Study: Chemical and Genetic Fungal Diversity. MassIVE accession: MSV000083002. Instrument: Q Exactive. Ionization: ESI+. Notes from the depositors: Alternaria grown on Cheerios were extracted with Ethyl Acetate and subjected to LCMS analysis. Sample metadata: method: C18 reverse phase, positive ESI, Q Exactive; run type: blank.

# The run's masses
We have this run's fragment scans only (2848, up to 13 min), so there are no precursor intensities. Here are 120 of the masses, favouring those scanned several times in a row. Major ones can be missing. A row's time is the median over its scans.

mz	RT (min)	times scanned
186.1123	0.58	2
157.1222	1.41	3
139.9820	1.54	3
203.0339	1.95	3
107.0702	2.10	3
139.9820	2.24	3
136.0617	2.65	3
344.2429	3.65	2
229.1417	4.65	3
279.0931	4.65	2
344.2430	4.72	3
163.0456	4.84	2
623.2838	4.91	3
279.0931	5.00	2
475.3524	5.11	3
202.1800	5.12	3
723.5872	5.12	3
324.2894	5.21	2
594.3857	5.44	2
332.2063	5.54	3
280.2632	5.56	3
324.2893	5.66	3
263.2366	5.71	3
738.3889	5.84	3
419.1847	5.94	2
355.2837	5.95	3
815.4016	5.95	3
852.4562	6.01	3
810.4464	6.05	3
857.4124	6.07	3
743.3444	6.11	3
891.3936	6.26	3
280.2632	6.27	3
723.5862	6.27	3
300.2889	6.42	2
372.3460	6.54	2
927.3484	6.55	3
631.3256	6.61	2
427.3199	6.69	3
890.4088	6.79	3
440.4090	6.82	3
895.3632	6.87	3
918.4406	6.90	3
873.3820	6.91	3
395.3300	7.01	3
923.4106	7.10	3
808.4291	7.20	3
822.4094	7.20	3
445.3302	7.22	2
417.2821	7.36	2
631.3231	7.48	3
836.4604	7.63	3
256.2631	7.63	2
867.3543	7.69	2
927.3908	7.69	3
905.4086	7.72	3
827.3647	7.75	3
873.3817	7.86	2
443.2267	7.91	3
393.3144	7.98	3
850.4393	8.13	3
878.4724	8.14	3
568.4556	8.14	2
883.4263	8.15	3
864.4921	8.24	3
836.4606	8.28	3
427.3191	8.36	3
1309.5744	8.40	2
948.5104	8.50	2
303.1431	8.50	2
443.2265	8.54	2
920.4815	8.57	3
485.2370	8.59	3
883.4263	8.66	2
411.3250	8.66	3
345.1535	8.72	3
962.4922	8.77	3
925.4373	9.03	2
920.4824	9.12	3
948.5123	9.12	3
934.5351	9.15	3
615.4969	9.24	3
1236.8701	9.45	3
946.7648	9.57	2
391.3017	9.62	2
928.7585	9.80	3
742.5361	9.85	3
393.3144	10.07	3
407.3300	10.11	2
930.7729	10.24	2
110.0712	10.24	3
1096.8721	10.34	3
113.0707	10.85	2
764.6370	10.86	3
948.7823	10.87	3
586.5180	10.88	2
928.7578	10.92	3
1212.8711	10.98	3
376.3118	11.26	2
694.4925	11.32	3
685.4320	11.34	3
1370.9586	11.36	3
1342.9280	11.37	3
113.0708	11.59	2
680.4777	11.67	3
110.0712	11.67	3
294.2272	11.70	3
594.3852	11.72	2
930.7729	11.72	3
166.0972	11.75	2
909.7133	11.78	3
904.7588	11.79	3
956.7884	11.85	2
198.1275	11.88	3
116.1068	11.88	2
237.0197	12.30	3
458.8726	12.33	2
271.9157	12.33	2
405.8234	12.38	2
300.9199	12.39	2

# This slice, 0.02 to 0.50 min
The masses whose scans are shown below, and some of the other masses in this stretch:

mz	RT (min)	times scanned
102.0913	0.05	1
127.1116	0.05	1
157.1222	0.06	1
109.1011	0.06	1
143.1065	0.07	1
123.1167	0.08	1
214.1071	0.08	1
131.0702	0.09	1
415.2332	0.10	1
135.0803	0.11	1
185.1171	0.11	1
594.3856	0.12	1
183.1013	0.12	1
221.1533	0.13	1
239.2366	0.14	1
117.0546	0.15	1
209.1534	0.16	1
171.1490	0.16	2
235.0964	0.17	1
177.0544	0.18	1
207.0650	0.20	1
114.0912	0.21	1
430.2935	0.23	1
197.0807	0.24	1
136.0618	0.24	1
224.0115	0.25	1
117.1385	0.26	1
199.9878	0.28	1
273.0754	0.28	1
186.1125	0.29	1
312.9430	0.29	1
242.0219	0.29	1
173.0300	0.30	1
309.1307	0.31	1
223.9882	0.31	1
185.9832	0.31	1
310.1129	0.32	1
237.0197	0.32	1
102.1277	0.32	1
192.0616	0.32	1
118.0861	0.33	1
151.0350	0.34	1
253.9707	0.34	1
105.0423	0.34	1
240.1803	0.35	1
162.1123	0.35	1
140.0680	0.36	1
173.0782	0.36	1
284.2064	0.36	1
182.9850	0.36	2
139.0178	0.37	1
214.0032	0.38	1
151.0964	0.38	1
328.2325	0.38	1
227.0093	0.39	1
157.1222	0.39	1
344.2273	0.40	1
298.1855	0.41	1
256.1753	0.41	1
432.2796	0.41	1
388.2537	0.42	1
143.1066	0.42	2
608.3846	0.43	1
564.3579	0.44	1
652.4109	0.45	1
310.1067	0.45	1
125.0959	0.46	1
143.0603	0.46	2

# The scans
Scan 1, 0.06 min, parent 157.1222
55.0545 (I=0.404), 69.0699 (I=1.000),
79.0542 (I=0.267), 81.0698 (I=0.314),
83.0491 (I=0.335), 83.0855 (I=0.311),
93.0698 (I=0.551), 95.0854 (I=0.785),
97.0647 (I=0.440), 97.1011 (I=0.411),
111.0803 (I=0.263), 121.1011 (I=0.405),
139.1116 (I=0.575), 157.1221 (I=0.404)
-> C9H17O2+; most likely C9H16O2 as [M+H]+. No structure assigned.
Assigned peaks:
m/z 55.0545 C4H7+ (C5H10O2 lost)
m/z 69.0699 C5H9+ (C4H8O2 lost)
m/z 79.0542 C6H7+
m/z 81.0698 C6H9+ (C3H8O2 lost)
m/z 83.0491 C5H7O+ (C4H10O lost)
m/z 83.0855 C6H11+ (C3H6O2 lost)
m/z 93.0698 C7H9+
m/z 95.0854 C7H11+ (C2H6O2 lost)
m/z 97.0647 C6H9O+ (C3H8O lost)
m/z 97.1011 C7H13+ (C2H4O2 lost)
m/z 111.0803 C7H11O+ (C2H6O lost)
m/z 121.1011 C9H13+ (2 H2O lost)
m/z 139.1116 C9H15O+ (H2O lost)
m/z 157.1221 C9H17O2+ (precursor)
Ranked candidates for C9H16O2 [M+H]+:
Hept-trans-2-en-1-yl acetate, CCCCC=CCOC(C)=O: 0.05
hex-2-en-1-yl propanoate, CCCC=CCOC(=O)CC: 0.05
Delta-nonalactone, CCCCC1CCCC(=O)O1: 0.04
Allyl hexanoate, C=CCOC(=O)CCCCC: 0.03
something else: 0.83

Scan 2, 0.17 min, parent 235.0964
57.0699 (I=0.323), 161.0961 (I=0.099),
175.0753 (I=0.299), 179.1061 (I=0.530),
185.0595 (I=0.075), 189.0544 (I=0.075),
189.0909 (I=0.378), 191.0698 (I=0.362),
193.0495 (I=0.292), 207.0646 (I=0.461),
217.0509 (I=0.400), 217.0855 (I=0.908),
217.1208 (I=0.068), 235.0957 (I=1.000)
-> The ion is C13H15O4+.
Assigned peaks:
m/z 57.0699 C4H9+ (C9H6O4 lost)
m/z 161.0961 C11H13O+ (C2H2O3 lost)
m/z 175.0753 C11H11O2+ (C2H4O2 lost)
m/z 179.1061 C11H15O2+ (C2O2 lost)
m/z 185.0595 C12H9O2+
m/z 189.0544 C11H9O3+ (C2H6O lost)
m/z 189.0909 C12H13O2+ (CH2O2 lost)
m/z 191.0698 C11H11O3+ (C2H4O lost)
m/z 193.0495 C10H9O4+ (C3H6 lost)
m/z 207.0646 C11H11O4+ (C2H4 lost)
m/z 217.0855 C13H13O3+ (H2O lost)
m/z 235.0957 C13H15O4+ (precursor)

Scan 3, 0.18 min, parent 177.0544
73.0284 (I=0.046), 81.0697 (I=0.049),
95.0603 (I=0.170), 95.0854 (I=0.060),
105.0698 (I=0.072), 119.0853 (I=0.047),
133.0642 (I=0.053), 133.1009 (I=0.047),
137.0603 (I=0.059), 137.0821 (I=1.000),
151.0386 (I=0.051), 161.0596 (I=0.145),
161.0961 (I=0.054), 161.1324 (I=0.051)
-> Ion formula probably C10H9O3+. Some main peaks are unassigned, so the spectrum may be mixed.

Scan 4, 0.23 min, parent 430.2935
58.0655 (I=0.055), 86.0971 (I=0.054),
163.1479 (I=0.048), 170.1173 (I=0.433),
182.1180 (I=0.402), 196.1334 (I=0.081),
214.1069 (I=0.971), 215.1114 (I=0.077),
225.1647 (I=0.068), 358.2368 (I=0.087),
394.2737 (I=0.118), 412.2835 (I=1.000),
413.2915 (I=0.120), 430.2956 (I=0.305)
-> Level 3: C26H39NO4 | [M+H]+ | CCC(C)c1c(O)c(C(=O)C2C3C(C)CC(C)CC3C=CC2C2(C)OC2C)c(O)n1C or isomer.
Assigned peaks:
m/z 163.1479 C12H19+
m/z 170.1173 C9H16NO2+
m/z 182.1180 C10H16NO2+
m/z 196.1334 C11H18NO2+
m/z 214.1069 C10H16NO4+
m/z 358.2368 C22H32NO3+ (C4H8O lost)
m/z 394.2737 C26H36NO2+ (2 H2O lost)
m/z 412.2835 C26H38NO3+ (H2O lost)
m/z 430.2956 C26H40NO4+ (precursor)

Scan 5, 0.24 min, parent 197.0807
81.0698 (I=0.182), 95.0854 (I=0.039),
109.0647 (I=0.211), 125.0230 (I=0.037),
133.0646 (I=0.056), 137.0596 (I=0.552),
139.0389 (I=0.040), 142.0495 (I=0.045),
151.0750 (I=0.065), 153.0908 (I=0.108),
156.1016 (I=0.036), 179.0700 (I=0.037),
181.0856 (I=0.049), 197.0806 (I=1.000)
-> C10H13O4+; most likely C10H12O4 as [M+H]+. No structure assigned.
Assigned peaks:
m/z 81.0698 C6H9+ (C4H4O4 lost)
m/z 95.0854 C7H11+ (C3H2O4 lost)
m/z 109.0647 C7H9O+ (C3H4O3 lost)
m/z 125.0230 C6H5O3+ (C4H8O lost)
m/z 133.0646 C9H9O+ (CH2O2 + H2O lost)
m/z 137.0596 C8H9O2+ (C2H4O2 lost)
m/z 139.0389 C7H7O3+ (C3H6O lost)
m/z 151.0750 C9H11O2+ (CH2O2 lost)
m/z 153.0908 C9H13O2+ (CO2 lost)
m/z 179.0700 C10H11O3+ (H2O lost)
m/z 197.0806 C10H13O4+ (precursor)

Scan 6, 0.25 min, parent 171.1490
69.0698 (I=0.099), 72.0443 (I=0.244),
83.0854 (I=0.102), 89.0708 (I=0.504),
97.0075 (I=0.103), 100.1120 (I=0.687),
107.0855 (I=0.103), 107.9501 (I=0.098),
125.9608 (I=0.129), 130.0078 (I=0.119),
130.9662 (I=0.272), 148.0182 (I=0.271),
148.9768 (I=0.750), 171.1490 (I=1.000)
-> Ion formula probably C9H19N2O+.

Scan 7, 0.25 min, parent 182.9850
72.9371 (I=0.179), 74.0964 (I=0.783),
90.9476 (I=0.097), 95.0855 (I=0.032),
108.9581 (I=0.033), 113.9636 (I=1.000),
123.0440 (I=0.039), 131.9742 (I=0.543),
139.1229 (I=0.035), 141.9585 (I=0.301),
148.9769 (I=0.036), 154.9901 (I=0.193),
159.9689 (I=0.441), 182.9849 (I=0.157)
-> Reads as inorganic or metal-containing ion.

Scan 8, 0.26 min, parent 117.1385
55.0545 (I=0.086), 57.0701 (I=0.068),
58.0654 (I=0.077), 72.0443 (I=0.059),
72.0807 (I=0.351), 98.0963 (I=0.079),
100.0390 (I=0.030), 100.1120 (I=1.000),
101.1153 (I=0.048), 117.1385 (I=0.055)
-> C6H17N2+; most likely C6H16N2 as [M+H]+. No structure assigned.
Assigned peaks:
m/z 55.0545 C4H7+
m/z 57.0701 C4H9+ (C2H8N2 lost)
m/z 58.0654 C3H8N+ (C3H9N lost)
m/z 72.0807 C4H10N+ (C2H7N lost)
m/z 100.1120 C6H14N+ (NH3 lost)
m/z 117.1385 C6H17N2+ (precursor)

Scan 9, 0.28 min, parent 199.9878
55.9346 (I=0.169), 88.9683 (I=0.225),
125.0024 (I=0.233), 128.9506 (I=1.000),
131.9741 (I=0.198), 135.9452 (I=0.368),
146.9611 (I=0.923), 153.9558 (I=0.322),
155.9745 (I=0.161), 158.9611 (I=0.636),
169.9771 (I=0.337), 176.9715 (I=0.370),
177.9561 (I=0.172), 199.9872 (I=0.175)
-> Reads as inorganic or metal-containing ion.

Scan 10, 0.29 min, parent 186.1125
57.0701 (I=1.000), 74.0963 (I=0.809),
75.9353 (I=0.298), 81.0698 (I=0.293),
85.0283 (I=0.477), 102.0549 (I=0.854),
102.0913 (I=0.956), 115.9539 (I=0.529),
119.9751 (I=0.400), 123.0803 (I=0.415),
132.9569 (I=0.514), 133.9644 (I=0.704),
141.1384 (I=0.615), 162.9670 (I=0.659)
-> C9H16NO3+; most likely C9H15NO3 as [M+H]+. No structure assigned.

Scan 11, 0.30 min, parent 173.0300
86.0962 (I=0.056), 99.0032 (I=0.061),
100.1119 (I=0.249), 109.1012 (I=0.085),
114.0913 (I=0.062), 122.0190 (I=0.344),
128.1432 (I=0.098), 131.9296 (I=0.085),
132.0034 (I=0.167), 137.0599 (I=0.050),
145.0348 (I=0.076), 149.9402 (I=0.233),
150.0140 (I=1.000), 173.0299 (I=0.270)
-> Unassigned.

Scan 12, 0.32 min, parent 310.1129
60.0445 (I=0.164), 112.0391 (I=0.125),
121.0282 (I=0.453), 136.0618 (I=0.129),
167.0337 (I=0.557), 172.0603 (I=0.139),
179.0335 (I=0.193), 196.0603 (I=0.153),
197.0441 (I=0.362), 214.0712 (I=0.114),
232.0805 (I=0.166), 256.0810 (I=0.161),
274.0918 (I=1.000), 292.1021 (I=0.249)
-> [M+H]+ of N-acetylneuraminate (C11H19NO9); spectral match. CC(=O)NC1C(O)CC(O)(C(=O)O)OC1C(O)C(O)CO Alternative with the same formula: Aceneuramic acid (CC(=O)NC(C(O)CC(=O)C(=O)O)C(O)C(O)C(O)CO).
Assigned peaks:
m/z 60.0445 C2H6NO+
m/z 112.0391 C5H6NO2+ (C6H14O7 lost)
m/z 121.0282 C7H5O2+
m/z 167.0337 C8H7O4+
m/z 172.0603 C7H10NO4+ (C4H10O5 lost)
m/z 179.0335 C9H7O4+
m/z 196.0603 C9H10NO4+
m/z 197.0441 C9H9O5+
m/z 214.0712 C9H12NO5+
m/z 232.0805 C9H14NO6+ (C2H6O3 lost)
m/z 256.0810 C11H14NO6+ (3 H2O lost)
m/z 274.0918 C11H16NO7+ (2 H2O lost)
m/z 292.1021 C11H18NO8+ (H2O lost)

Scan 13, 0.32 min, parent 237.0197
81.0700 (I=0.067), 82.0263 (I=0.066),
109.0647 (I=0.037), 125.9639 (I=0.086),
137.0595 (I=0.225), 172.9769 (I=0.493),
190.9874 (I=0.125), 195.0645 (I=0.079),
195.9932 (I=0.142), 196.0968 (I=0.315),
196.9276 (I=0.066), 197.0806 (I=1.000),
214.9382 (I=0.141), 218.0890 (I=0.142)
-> Reads as iron adduct ion (FeC8H11N3O2+).

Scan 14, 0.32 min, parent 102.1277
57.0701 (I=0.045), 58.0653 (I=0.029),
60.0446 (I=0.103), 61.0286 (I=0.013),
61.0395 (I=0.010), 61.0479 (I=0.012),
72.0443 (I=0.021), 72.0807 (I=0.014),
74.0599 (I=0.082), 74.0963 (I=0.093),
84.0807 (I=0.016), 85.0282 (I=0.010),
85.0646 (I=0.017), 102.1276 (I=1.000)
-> The ion is C6H16N+.

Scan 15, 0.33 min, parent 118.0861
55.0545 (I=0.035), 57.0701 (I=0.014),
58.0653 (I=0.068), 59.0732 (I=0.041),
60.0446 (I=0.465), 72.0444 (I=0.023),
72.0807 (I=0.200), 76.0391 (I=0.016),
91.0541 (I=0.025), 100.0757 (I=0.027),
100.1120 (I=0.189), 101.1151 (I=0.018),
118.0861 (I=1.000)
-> The ion is C5H12NO2+.
Assigned peaks:
m/z 55.0545 C4H7+ (CH5NO2 lost)
m/z 58.0653 C3H8N+ (C2H4O2 lost)
m/z 60.0446 C2H6NO+ (C3H6O lost)
m/z 72.0444 C3H6NO+ (C2H6O lost)
m/z 72.0807 C4H10N+ (CH2O2 lost)
m/z 100.0757 C5H10NO+ (H2O lost)
m/z 118.0861 C5H12NO2+ (precursor)

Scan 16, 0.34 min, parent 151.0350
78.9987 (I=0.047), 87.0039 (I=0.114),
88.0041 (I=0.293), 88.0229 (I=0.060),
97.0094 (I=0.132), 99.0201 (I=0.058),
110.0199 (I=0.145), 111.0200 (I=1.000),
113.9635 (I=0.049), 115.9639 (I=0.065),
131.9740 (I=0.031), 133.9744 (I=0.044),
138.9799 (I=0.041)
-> Reads as magnesium adduct ion (MgC5H7N2O2+). A better scan would help confirm this.

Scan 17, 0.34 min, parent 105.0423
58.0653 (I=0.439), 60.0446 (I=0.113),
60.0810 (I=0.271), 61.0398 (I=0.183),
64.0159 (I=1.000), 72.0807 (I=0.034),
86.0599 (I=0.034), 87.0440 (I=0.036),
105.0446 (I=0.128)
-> Fragments with one fitting formula: 60.0446 C2H6NO+.

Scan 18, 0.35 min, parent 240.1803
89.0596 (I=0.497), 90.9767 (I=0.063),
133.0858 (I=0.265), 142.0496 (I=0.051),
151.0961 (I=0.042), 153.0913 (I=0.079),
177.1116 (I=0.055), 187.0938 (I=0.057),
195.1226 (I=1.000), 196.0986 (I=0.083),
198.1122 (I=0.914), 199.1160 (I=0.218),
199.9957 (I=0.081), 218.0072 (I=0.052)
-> C10H26NO5+; most likely C10H22O5 as [M+NH4]+. No structure assigned.
Assigned peaks:
m/z 89.0596 C4H9O2+
m/z 151.0961 C6H15O4+ (C4H11NO lost)
m/z 177.1116 C8H17O4+
m/z 195.1226 C8H19O5+ (C2H7N lost)
Ranked candidates for C10H22O5 [M+NH4]+:
3,6,9,12-Tetraoxatetradecan-1-ol, CCOCCOCCOCCOCCO: 0.20
something else: 0.80

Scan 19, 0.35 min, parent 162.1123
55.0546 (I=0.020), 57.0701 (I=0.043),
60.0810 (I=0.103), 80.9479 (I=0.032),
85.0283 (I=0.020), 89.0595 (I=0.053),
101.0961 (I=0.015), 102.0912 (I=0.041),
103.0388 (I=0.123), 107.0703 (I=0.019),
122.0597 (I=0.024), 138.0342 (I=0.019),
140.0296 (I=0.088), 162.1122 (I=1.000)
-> The ion is C7H16NO3+.
Assigned peaks:
m/z 55.0546 C4H7+ (C3H9NO3 lost)
m/z 57.0701 C4H9+ (C3H7NO3 lost)
m/z 60.0810 C3H10N+ (C4H6O3 lost)
m/z 85.0283 C4H5O2+
m/z 89.0595 C4H9O2+ (C3H7NO lost)
m/z 101.0961 C6H13O+ (CH3NO2 lost)
m/z 102.0912 C5H12NO+ (C2H4O2 lost)
m/z 103.0388 C4H7O3+ (C3H9N lost)
m/z 107.0703 C4H11O3+ (C3H5N lost)
m/z 162.1122 C7H16NO3+ (precursor)

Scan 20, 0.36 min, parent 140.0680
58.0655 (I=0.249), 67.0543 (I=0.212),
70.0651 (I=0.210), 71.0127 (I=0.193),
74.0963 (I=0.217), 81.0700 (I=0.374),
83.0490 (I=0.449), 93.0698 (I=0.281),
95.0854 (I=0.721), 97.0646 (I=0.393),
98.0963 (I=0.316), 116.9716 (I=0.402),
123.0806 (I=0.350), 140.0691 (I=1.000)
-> Ion formula probably C5H11NNaO2+. This spectrum alone may not be enough to confirm it.

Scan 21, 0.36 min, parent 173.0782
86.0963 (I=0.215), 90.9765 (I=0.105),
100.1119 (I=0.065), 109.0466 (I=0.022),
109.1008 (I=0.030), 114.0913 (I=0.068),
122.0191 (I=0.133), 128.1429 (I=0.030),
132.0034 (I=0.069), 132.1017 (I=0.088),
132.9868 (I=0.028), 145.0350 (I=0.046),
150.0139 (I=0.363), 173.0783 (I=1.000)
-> Reads as inorganic or metal-containing ion. A better scan would help confirm this.

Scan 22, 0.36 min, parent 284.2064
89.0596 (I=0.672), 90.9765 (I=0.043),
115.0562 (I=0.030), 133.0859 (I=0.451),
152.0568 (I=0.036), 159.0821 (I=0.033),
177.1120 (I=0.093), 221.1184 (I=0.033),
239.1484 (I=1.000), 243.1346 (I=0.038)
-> [M+NH4]+ of C12H26O6; best candidate, uncertain: 3,6,9,12,15-Pentaoxaheptadecan-1-ol, CCOCCOCCOCCOCCOCCO.
Assigned peaks:
m/z 89.0596 C4H9O2+
m/z 133.0859 C6H13O3+
m/z 239.1484 C10H23O6+ (C2H7N lost)
Ranked candidates for C12H26O6 [M+NH4]+:
3,6,9,12,15-Pentaoxaheptadecan-1-ol, CCOCCOCCOCCOCCOCCO: 0.54
something else: 0.46

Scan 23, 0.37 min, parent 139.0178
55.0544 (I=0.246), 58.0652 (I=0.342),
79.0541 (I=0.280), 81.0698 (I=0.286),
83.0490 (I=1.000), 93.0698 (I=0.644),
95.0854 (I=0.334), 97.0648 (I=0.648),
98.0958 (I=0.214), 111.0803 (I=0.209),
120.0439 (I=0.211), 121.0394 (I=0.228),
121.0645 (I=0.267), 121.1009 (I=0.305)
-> Fragments with one fitting formula: 55.0544 C4H7+.

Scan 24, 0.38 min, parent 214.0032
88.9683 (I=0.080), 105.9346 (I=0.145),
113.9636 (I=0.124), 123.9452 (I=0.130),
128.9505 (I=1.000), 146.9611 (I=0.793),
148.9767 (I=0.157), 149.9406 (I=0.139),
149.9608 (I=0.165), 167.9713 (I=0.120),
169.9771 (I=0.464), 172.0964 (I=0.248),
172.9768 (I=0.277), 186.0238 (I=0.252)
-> Reads as inorganic or metal-containing ion.

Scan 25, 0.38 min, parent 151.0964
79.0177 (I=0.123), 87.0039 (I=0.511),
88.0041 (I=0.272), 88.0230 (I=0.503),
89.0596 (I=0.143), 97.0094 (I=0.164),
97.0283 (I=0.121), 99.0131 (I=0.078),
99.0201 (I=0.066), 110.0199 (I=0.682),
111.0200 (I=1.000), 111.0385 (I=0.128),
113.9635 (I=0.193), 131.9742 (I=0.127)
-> Ion formula probably C6H15O4+. Some main peaks are unassigned, so the spectrum may be mixed.

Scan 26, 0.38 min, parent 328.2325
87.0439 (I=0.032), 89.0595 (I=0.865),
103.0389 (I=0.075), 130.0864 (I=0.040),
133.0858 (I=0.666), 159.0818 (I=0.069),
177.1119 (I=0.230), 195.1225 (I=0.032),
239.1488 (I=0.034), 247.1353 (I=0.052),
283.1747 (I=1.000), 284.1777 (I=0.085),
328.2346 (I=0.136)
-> [M+NH4]+ of C14H30O7; best candidate, uncertain: CCOCCOCCOCCOCCOCCOCCO.
Assigned peaks:
m/z 89.0595 C4H9O2+
m/z 103.0389 C4H7O3+
m/z 133.0858 C6H13O3+
m/z 177.1119 C8H17O4+
m/z 283.1747 C12H27O7+ (C2H7N lost)
m/z 328.2346 C14H34NO7+ (precursor)
Ranked candidates for C14H30O7 [M+NH4]+:
CCOCCOCCOCCOCCOCCOCCO: 0.62
something else: 0.38

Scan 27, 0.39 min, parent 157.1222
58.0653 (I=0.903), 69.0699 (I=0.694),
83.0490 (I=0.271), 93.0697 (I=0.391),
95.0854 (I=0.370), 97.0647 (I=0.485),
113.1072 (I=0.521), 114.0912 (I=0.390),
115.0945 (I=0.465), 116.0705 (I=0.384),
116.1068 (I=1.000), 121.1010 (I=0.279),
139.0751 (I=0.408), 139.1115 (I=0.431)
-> Mass differences fit H2O to 139.1115, 2 H2O to 121.1010. Fragments with one fitting formula: 139.1115 C9H15O+, 116.1068 C6H14NO+, 114.0912 C6H12NO+, 113.1072 C6H13N2+, 97.0647 C6H9O+, 95.0854 C7H11+, 83.0490 C5H7O+, 69.0699 C5H9+.

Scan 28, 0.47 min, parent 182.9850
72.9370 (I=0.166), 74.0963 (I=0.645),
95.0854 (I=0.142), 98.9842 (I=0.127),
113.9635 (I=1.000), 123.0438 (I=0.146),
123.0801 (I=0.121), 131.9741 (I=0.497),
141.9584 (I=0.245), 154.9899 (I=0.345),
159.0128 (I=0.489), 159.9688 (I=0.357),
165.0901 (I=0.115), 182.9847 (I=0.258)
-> Reads as iron adduct ion (FeC5H7N2O2+).

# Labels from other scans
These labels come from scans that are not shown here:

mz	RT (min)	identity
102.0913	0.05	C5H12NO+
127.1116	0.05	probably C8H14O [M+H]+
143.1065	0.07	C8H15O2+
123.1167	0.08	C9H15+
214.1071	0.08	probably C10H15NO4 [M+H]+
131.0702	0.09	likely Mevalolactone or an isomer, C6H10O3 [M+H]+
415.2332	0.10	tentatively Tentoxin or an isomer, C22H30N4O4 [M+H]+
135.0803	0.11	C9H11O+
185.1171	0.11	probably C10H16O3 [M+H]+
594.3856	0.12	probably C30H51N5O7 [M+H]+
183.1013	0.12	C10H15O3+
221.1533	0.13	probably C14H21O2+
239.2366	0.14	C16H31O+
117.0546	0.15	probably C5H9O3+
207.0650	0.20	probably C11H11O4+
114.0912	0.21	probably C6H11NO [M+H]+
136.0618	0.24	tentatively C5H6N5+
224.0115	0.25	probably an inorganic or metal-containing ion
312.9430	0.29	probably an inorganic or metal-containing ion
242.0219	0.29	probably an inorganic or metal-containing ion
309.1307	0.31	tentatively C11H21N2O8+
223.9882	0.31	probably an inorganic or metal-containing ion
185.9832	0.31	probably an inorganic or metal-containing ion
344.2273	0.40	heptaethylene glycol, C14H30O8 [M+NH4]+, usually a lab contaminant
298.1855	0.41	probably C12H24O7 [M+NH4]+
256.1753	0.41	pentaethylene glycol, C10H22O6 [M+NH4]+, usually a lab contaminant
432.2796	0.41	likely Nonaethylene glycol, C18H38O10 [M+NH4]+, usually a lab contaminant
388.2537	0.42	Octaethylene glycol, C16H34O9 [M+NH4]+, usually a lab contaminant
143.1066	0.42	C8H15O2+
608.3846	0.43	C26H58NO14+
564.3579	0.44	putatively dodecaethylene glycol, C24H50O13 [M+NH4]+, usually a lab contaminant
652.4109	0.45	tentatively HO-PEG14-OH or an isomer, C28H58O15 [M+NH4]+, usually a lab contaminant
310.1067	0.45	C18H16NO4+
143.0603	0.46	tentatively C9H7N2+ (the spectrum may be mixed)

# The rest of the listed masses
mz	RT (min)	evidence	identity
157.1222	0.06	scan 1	probably C9H16O2 [M+H]+
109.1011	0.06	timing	probably [M+H-H2O]+ of the molecule that gives 127.1116 (C8H14O)
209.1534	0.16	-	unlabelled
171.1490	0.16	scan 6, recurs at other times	tentatively C9H19N2O+ (perhaps background, or a peak's tail)
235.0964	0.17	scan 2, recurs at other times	C13H15O4+ (perhaps background, or a peak's tail)
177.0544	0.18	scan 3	tentatively C10H9O3+ (the spectrum may be mixed)
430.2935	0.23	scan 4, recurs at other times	tentatively CCC(C)c1c(O)c(C(=O)C2C3C(C)CC(C)CC3C=CC2C2(C)OC2C)c(O)n1C or an isomer, C26H39NO4 [M+H]+ (perhaps background, or a peak's tail)
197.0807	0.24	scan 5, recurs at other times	probably C10H12O4 [M+H]+ (perhaps background, or a peak's tail)
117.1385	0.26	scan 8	probably C6H16N2 [M+H]+
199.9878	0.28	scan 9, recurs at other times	probably an inorganic or metal-containing ion (perhaps background, or a peak's tail)
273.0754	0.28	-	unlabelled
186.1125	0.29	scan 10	probably C9H15NO3 [M+H]+
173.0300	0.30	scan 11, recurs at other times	unlabelled (perhaps background, or a peak's tail)
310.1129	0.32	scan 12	putatively N-acetylneuraminate or an isomer, C11H19NO9 [M+H]+
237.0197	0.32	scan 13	probably an iron adduct ion
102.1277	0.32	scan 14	probably C6H16N+
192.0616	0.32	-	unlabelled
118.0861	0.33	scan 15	C5H12NO2+
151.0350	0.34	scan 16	probably a magnesium adduct ion
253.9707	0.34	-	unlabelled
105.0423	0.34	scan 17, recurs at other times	unlabelled (perhaps background, or a peak's tail)
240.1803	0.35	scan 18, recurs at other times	probably C10H22O5 [M+NH4]+ (perhaps background, or a peak's tail)
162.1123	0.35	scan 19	C7H16NO3+
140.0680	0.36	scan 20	tentatively C5H11NNaO2+
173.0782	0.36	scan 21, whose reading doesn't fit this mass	unlabelled
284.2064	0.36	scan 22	tentatively 3,6,9,12,15-Pentaoxaheptadecan-1-ol, C12H26O6 [M+NH4]+, usually a lab contaminant
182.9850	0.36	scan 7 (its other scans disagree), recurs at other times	probably an inorganic or metal-containing ion (perhaps background, or a peak's tail)
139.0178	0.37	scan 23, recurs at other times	unlabelled (perhaps background, or a peak's tail)
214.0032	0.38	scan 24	probably an inorganic or metal-containing ion
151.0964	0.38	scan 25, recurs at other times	tentatively C6H15O4+ (the spectrum may be mixed) (perhaps background, or a peak's tail)
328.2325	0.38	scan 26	tentatively CCOCCOCCOCCOCCOCCOCCO, C14H30O7 [M+NH4]+, usually a lab contaminant
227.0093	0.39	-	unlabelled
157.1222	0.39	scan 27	unlabelled
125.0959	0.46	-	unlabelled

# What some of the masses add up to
- At 0.05 min, 2 masses probably come from one molecule, C8H14O: 127.1116 [M+H]+ and 109.1011 [M+H-H2O]+.